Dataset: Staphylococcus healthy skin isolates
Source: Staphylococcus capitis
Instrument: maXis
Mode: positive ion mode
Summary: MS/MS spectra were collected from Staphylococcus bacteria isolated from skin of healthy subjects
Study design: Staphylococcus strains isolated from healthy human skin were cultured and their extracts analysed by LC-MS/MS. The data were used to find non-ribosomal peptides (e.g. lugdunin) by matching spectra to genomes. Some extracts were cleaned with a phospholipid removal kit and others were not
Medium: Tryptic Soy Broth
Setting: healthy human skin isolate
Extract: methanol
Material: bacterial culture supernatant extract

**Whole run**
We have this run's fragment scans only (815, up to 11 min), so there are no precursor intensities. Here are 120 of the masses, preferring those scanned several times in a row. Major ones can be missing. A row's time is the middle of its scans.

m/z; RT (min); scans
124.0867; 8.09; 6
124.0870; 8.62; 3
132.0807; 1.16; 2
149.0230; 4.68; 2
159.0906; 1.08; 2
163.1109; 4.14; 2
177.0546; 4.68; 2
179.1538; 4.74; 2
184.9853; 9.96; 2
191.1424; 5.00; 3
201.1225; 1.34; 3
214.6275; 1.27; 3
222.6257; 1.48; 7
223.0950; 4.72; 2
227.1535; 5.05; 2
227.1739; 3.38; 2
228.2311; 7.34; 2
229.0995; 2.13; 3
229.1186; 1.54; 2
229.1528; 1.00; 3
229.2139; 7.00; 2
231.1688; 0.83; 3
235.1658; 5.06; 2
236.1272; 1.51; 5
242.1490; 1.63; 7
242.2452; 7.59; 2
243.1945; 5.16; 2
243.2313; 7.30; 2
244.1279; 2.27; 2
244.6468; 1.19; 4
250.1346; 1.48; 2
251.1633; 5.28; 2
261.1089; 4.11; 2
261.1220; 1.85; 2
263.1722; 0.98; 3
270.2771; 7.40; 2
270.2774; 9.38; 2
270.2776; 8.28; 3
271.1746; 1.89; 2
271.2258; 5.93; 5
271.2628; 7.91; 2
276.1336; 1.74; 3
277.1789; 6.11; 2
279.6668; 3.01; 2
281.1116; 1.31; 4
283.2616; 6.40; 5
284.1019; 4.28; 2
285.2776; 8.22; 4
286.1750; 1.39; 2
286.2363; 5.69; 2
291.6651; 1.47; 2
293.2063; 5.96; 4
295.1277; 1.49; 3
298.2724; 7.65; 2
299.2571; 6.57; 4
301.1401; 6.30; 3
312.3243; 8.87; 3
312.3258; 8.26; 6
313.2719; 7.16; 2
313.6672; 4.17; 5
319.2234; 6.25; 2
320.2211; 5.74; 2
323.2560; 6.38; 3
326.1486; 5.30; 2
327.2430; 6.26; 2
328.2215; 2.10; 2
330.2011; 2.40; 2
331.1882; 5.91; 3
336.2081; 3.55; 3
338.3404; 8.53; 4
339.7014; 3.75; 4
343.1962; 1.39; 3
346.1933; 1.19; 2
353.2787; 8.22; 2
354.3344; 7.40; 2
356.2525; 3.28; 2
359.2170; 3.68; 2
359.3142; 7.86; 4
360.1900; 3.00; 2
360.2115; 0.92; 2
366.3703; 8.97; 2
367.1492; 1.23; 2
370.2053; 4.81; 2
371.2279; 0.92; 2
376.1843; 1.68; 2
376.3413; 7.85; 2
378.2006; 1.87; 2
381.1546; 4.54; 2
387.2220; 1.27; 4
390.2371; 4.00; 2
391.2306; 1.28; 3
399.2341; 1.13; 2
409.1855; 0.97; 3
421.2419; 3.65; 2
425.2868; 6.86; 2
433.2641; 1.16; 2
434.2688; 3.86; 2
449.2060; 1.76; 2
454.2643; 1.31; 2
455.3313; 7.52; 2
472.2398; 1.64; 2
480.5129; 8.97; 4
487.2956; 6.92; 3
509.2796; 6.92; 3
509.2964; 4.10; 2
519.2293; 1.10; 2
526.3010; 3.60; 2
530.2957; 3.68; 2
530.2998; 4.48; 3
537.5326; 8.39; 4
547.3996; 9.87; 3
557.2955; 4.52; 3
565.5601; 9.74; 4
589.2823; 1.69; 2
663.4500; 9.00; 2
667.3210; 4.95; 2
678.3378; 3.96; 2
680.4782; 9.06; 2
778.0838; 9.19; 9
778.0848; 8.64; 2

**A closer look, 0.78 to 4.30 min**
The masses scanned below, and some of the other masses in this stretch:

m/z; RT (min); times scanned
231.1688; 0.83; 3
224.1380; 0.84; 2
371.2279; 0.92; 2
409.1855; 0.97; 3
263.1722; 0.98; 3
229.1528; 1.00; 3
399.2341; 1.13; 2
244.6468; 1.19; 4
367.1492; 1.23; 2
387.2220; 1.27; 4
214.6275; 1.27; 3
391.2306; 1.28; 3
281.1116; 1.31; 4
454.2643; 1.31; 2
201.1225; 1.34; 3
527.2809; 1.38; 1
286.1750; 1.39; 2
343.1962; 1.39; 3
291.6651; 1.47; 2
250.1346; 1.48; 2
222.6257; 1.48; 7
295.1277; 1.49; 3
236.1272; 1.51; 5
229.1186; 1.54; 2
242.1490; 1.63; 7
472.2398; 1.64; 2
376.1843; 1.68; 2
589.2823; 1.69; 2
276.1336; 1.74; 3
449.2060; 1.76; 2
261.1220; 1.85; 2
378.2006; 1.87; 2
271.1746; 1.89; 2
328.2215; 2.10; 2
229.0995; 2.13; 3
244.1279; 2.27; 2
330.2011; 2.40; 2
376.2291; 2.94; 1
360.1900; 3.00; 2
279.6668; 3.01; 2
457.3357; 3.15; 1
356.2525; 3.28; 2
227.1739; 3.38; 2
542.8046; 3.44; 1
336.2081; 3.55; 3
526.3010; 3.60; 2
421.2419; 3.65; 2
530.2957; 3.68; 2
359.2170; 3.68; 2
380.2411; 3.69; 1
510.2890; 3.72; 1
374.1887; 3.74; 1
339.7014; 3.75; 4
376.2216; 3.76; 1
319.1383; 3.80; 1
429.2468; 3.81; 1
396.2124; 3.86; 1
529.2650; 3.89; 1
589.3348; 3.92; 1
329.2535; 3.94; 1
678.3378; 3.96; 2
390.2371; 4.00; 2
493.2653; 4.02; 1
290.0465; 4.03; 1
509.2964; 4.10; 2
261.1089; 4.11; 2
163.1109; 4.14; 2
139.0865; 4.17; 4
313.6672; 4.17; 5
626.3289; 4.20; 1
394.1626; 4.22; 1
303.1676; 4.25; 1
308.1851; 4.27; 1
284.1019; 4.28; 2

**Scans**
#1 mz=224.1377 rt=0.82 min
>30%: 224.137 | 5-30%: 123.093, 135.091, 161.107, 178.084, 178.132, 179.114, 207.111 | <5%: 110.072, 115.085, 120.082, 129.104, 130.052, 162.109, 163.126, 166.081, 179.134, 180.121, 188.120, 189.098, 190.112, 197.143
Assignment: Losses from the precursor: NH3 to 207.111, CH2O2 to 178.132. Fragments: 207.111 C11H15N2O2+, 178.132 C10H16N3+, 135.091 C8H11N2+, 123.093 C7H11N2+. C11H18N3O2+; most likely C11H17N3O2 as [M+H]+. No structure assigned. Confidence 0.90.

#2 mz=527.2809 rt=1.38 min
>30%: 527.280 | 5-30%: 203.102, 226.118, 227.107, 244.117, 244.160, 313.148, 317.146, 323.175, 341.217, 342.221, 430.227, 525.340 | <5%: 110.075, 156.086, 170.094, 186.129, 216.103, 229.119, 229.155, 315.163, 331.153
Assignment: Tentative composition C23H39N6O8+. Another ion of the same compound would help confirm this. Confidence 0.65.

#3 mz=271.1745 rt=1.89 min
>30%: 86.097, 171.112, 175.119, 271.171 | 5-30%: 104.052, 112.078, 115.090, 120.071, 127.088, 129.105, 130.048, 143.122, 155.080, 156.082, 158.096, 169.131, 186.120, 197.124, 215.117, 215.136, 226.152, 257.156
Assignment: By mass alone: 86.097 C5H12N+. Commonly read as 86.097 (leucine or isoleucine immonium), though other structures fit. Tentative formulas, best first: C12H23N4O3+, score 0.12.

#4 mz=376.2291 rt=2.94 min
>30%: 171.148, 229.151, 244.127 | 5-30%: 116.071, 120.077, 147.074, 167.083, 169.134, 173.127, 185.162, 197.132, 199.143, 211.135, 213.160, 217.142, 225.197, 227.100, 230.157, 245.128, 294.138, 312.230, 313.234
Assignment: By mass alone: 116.071 C5H10NO2+.

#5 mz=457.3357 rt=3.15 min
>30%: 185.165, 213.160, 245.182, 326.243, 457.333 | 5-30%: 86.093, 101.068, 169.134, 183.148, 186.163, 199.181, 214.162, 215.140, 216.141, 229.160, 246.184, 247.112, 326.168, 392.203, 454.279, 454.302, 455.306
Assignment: C23H45N4O5+; most likely C23H44N4O5 as [M+H]+. No structure assigned. This scan alone may not settle the call. Confidence 0.90.

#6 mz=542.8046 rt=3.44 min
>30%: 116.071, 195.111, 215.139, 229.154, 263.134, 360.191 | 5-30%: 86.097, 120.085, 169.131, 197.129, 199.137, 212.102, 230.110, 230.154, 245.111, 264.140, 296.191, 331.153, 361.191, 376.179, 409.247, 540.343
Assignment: By mass alone: 116.071 C5H10NO2+, 86.097 C5H12N+.

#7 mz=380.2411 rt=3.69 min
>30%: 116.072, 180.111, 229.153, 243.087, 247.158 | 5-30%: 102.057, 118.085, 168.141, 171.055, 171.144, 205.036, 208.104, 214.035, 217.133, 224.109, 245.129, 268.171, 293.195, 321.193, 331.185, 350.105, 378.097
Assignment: By mass alone: 118.085 C5H12NO2+, 116.072 C5H10NO2+, 102.057 C4H8NO2+.

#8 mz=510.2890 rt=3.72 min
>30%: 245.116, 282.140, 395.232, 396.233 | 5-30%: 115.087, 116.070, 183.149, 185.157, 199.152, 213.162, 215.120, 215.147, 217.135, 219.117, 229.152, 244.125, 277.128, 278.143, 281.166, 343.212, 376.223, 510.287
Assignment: By mass alone: 116.070 C5H10NO2+, 115.087 C5H11N2O+.

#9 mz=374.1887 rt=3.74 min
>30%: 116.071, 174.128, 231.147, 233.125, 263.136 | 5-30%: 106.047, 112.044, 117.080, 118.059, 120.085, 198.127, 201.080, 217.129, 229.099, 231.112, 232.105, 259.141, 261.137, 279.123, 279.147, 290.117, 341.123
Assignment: By mass alone: 116.071 C5H10NO2+.

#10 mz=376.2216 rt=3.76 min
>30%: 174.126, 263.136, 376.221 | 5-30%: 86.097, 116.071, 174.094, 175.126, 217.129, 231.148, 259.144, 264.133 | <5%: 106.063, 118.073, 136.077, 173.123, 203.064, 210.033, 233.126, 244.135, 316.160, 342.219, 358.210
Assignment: Tentative composition C20H30N3O4+. Confidence 0.86. Class: Carboxylic acids and derivatives. This scan alone may not settle the call.

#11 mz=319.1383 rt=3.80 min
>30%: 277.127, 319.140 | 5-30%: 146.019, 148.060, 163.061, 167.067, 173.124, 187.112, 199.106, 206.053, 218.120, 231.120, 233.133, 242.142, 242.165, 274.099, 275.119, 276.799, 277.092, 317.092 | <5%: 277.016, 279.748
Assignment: Losses from the precursor: C2H2O to 277.127, C3H6 to 277.092.

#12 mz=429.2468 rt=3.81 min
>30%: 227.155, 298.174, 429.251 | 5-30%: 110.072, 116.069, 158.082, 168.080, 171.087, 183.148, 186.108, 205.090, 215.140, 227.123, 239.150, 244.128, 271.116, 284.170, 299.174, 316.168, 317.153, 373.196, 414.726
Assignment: By mass alone: 116.069 C5H10NO2+.

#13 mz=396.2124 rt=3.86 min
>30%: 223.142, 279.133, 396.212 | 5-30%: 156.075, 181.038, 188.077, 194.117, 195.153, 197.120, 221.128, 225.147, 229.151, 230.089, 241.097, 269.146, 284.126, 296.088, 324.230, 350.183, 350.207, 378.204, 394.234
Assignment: Losses from the precursor: H2O to 378.204, CH2O2 to 350.207. C19H30N3O6+; most likely C19H29N3O6 as [M+H]+. No structure assigned. Confidence 0.87. Class: Carboxylic acids and derivatives. This scan alone may not settle the call.

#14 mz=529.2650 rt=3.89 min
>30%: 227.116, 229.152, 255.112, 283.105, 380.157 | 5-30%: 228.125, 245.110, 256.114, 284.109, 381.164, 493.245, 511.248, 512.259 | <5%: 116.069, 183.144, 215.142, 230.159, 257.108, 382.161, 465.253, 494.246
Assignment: Tentative composition C27H37N4O7+. Another ion of the same compound would help confirm this. Confidence 0.75.

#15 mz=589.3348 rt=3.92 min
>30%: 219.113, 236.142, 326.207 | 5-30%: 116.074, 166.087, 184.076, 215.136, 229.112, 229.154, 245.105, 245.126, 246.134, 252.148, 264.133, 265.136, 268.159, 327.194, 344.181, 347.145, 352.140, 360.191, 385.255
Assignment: C29H45N6O7+; most likely C29H44N6O7 as [M+H]+. No structure assigned. This scan alone may not settle the call. Confidence 0.77.

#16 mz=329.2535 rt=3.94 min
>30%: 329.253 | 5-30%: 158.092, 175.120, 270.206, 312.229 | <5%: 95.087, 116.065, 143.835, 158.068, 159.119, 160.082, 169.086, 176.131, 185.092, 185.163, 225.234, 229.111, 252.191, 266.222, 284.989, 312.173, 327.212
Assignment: Losses from the precursor: NH3 to 312.229. C16H33N4O3+; most likely C16H32N4O3 as [M+H]+. No structure assigned. Confidence 0.75. Class: Carboxylic acids and derivatives.
Chance of each structure for C16H32N4O3 [M+H]+: 11% C10:0 N-Acyl Arginine, CCCCCCCCCC(=O)NC(CCCNC(=N)N)C(=O)O (in silico); 89% something else

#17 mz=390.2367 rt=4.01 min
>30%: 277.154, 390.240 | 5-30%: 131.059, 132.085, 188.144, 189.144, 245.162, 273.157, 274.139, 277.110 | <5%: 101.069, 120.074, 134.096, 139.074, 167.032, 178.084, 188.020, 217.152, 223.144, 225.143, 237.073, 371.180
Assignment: Tentative composition C21H32N3O4+. This scan alone may not settle the call. Confidence 0.76.

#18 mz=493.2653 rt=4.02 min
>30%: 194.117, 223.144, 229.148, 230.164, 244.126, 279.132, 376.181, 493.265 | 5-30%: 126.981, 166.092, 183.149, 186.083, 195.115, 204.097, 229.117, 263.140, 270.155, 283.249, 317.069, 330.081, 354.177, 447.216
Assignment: C24H37N4O7+; most likely C24H36N4O7 as [M+H]+. No structure assigned. This scan alone may not settle the call. Confidence 0.79.

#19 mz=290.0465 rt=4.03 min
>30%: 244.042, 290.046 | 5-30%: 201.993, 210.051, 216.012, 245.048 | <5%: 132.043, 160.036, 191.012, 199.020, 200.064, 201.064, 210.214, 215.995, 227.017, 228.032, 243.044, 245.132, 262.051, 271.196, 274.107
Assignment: Losses from the precursor: CH2O2 to 244.042. C14H12NO4S+; most likely C14H11NO4S as [M+H]+. No structure assigned. Confidence 0.81.

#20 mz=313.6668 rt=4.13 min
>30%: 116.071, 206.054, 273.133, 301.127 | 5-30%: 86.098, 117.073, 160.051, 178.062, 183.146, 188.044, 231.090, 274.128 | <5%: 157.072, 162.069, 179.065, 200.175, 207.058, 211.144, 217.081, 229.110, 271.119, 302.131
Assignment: By mass alone: 86.098 C5H12N+.

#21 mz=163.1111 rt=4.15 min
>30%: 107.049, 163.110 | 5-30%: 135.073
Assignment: Losses from the precursor: C4H8 to 107.049. The ion is C11H15O+. This scan alone may not settle the call. Confidence 0.97.

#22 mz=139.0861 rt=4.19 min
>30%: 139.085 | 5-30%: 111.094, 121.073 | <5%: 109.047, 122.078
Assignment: C7H11N2O+; most likely C7H10N2O as [M+H]+. No structure assigned.

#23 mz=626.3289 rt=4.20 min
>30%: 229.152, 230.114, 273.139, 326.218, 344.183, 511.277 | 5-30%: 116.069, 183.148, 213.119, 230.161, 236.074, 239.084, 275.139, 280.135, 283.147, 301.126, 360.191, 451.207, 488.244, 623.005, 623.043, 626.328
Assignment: C31H44N7O7+; most likely C31H43N7O7 as [M+H]+. No structure assigned. This scan alone may not settle the call. Confidence 0.81.

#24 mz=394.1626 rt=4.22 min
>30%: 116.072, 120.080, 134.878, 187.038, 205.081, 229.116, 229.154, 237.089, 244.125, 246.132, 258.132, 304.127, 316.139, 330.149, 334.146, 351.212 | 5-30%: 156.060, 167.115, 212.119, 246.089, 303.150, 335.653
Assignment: Losses from the precursor: CH2O2 + H2O to 330.149. By mass alone: 116.072 C5H10NO2+.

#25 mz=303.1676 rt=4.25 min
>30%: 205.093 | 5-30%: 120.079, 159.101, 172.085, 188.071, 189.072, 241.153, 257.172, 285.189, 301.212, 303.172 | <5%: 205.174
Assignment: Tentative composition C17H23N2O3+. This scan alone may not settle the call. Some main peaks are unassigned, so the spectrum may be mixed.

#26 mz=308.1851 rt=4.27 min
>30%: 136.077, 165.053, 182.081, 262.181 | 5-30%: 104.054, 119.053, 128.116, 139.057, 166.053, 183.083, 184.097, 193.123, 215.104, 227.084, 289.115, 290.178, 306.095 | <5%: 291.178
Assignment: Losses from the precursor: CH2O2 to 262.181. Assigned ions: 262.181 C16H24NO2+, 193.123 C12H17O2+, 184.097 C9H14NO3+, 182.081 C9H12NO3+, 165.053 C9H9O3+, 136.077 C8H10NO+. [M+H]+ of C17H25NO4; probably Tyr-C8:0, CCCCCCCC(=O)NC(Cc1ccc(O)cc1)C(=O)O or a near isomer. Confidence 0.78. Class: Carboxylic acids and derivatives.
Chance of each structure for C17H25NO4 [M+H]+: 16% Tyr-C8:0, CCCCCCCC(=O)NC(Cc1ccc(O)cc1)C(=O)O; 84% something else

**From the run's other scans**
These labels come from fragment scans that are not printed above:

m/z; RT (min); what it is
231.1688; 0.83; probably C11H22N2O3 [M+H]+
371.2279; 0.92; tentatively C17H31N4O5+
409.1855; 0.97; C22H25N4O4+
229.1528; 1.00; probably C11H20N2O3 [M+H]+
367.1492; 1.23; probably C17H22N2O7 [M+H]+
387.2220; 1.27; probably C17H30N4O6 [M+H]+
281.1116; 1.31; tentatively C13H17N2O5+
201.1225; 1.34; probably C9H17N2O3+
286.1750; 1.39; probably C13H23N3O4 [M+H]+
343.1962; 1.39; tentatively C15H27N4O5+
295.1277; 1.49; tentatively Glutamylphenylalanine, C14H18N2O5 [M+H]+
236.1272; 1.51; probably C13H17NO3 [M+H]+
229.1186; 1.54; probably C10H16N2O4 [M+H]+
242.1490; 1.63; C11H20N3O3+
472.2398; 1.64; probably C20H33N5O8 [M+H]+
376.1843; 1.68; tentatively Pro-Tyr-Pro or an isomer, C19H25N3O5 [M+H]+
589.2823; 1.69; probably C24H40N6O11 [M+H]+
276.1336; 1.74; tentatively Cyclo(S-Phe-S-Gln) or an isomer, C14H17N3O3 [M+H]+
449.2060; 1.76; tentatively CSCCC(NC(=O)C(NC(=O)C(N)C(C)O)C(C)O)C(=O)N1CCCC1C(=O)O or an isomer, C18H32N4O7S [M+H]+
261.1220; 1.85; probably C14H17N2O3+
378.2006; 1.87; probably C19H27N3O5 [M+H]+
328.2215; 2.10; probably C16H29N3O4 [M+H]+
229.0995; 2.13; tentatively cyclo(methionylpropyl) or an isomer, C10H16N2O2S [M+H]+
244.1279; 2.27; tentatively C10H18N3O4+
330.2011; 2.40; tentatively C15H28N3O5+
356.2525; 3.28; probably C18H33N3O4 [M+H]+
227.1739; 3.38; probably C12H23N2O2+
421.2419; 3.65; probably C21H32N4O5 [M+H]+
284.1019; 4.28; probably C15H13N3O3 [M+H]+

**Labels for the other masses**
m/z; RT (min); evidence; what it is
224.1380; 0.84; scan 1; probably C11H17N3O2 [M+H]+
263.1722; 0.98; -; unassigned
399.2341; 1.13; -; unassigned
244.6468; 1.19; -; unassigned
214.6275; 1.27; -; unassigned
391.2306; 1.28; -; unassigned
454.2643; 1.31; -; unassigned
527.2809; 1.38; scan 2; tentatively C23H39N6O8+
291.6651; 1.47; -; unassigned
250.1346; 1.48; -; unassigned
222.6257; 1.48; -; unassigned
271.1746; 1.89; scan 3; unassigned
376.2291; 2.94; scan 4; unassigned
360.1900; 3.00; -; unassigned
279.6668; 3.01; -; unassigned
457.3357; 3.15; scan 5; probably C23H44N4O5 [M+H]+
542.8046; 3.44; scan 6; unassigned
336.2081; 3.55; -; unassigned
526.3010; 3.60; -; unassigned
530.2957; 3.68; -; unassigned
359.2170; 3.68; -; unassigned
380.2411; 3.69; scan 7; unassigned
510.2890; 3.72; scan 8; unassigned
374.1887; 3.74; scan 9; unassigned
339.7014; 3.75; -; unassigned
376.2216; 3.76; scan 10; tentatively C20H30N3O4+
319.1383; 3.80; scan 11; unassigned
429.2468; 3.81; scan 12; unassigned
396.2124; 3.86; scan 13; probably C19H29N3O6 [M+H]+
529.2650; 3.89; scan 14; tentatively C27H37N4O7+
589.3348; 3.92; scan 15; probably C29H44N6O7 [M+H]+
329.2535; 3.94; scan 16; probably C16H32N4O3 [M+H]+
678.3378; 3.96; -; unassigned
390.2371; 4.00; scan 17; tentatively C21H32N3O4+
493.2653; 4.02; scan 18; probably C24H36N4O7 [M+H]+
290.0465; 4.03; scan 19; probably C14H11NO4S [M+H]+
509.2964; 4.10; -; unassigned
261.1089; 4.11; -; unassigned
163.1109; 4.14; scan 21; probably C11H15O+
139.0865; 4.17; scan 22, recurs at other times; probably C7H10N2O [M+H]+ (perhaps background, or a peak's tail)
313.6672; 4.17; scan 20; unassigned
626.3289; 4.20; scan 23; probably C31H43N7O7 [M+H]+
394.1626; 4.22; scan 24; unassigned
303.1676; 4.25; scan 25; tentatively C17H23N2O3+ (the spectrum may be mixed)
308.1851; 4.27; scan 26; likely Tyr-C8:0 or an isomer, C17H25NO4 [M+H]+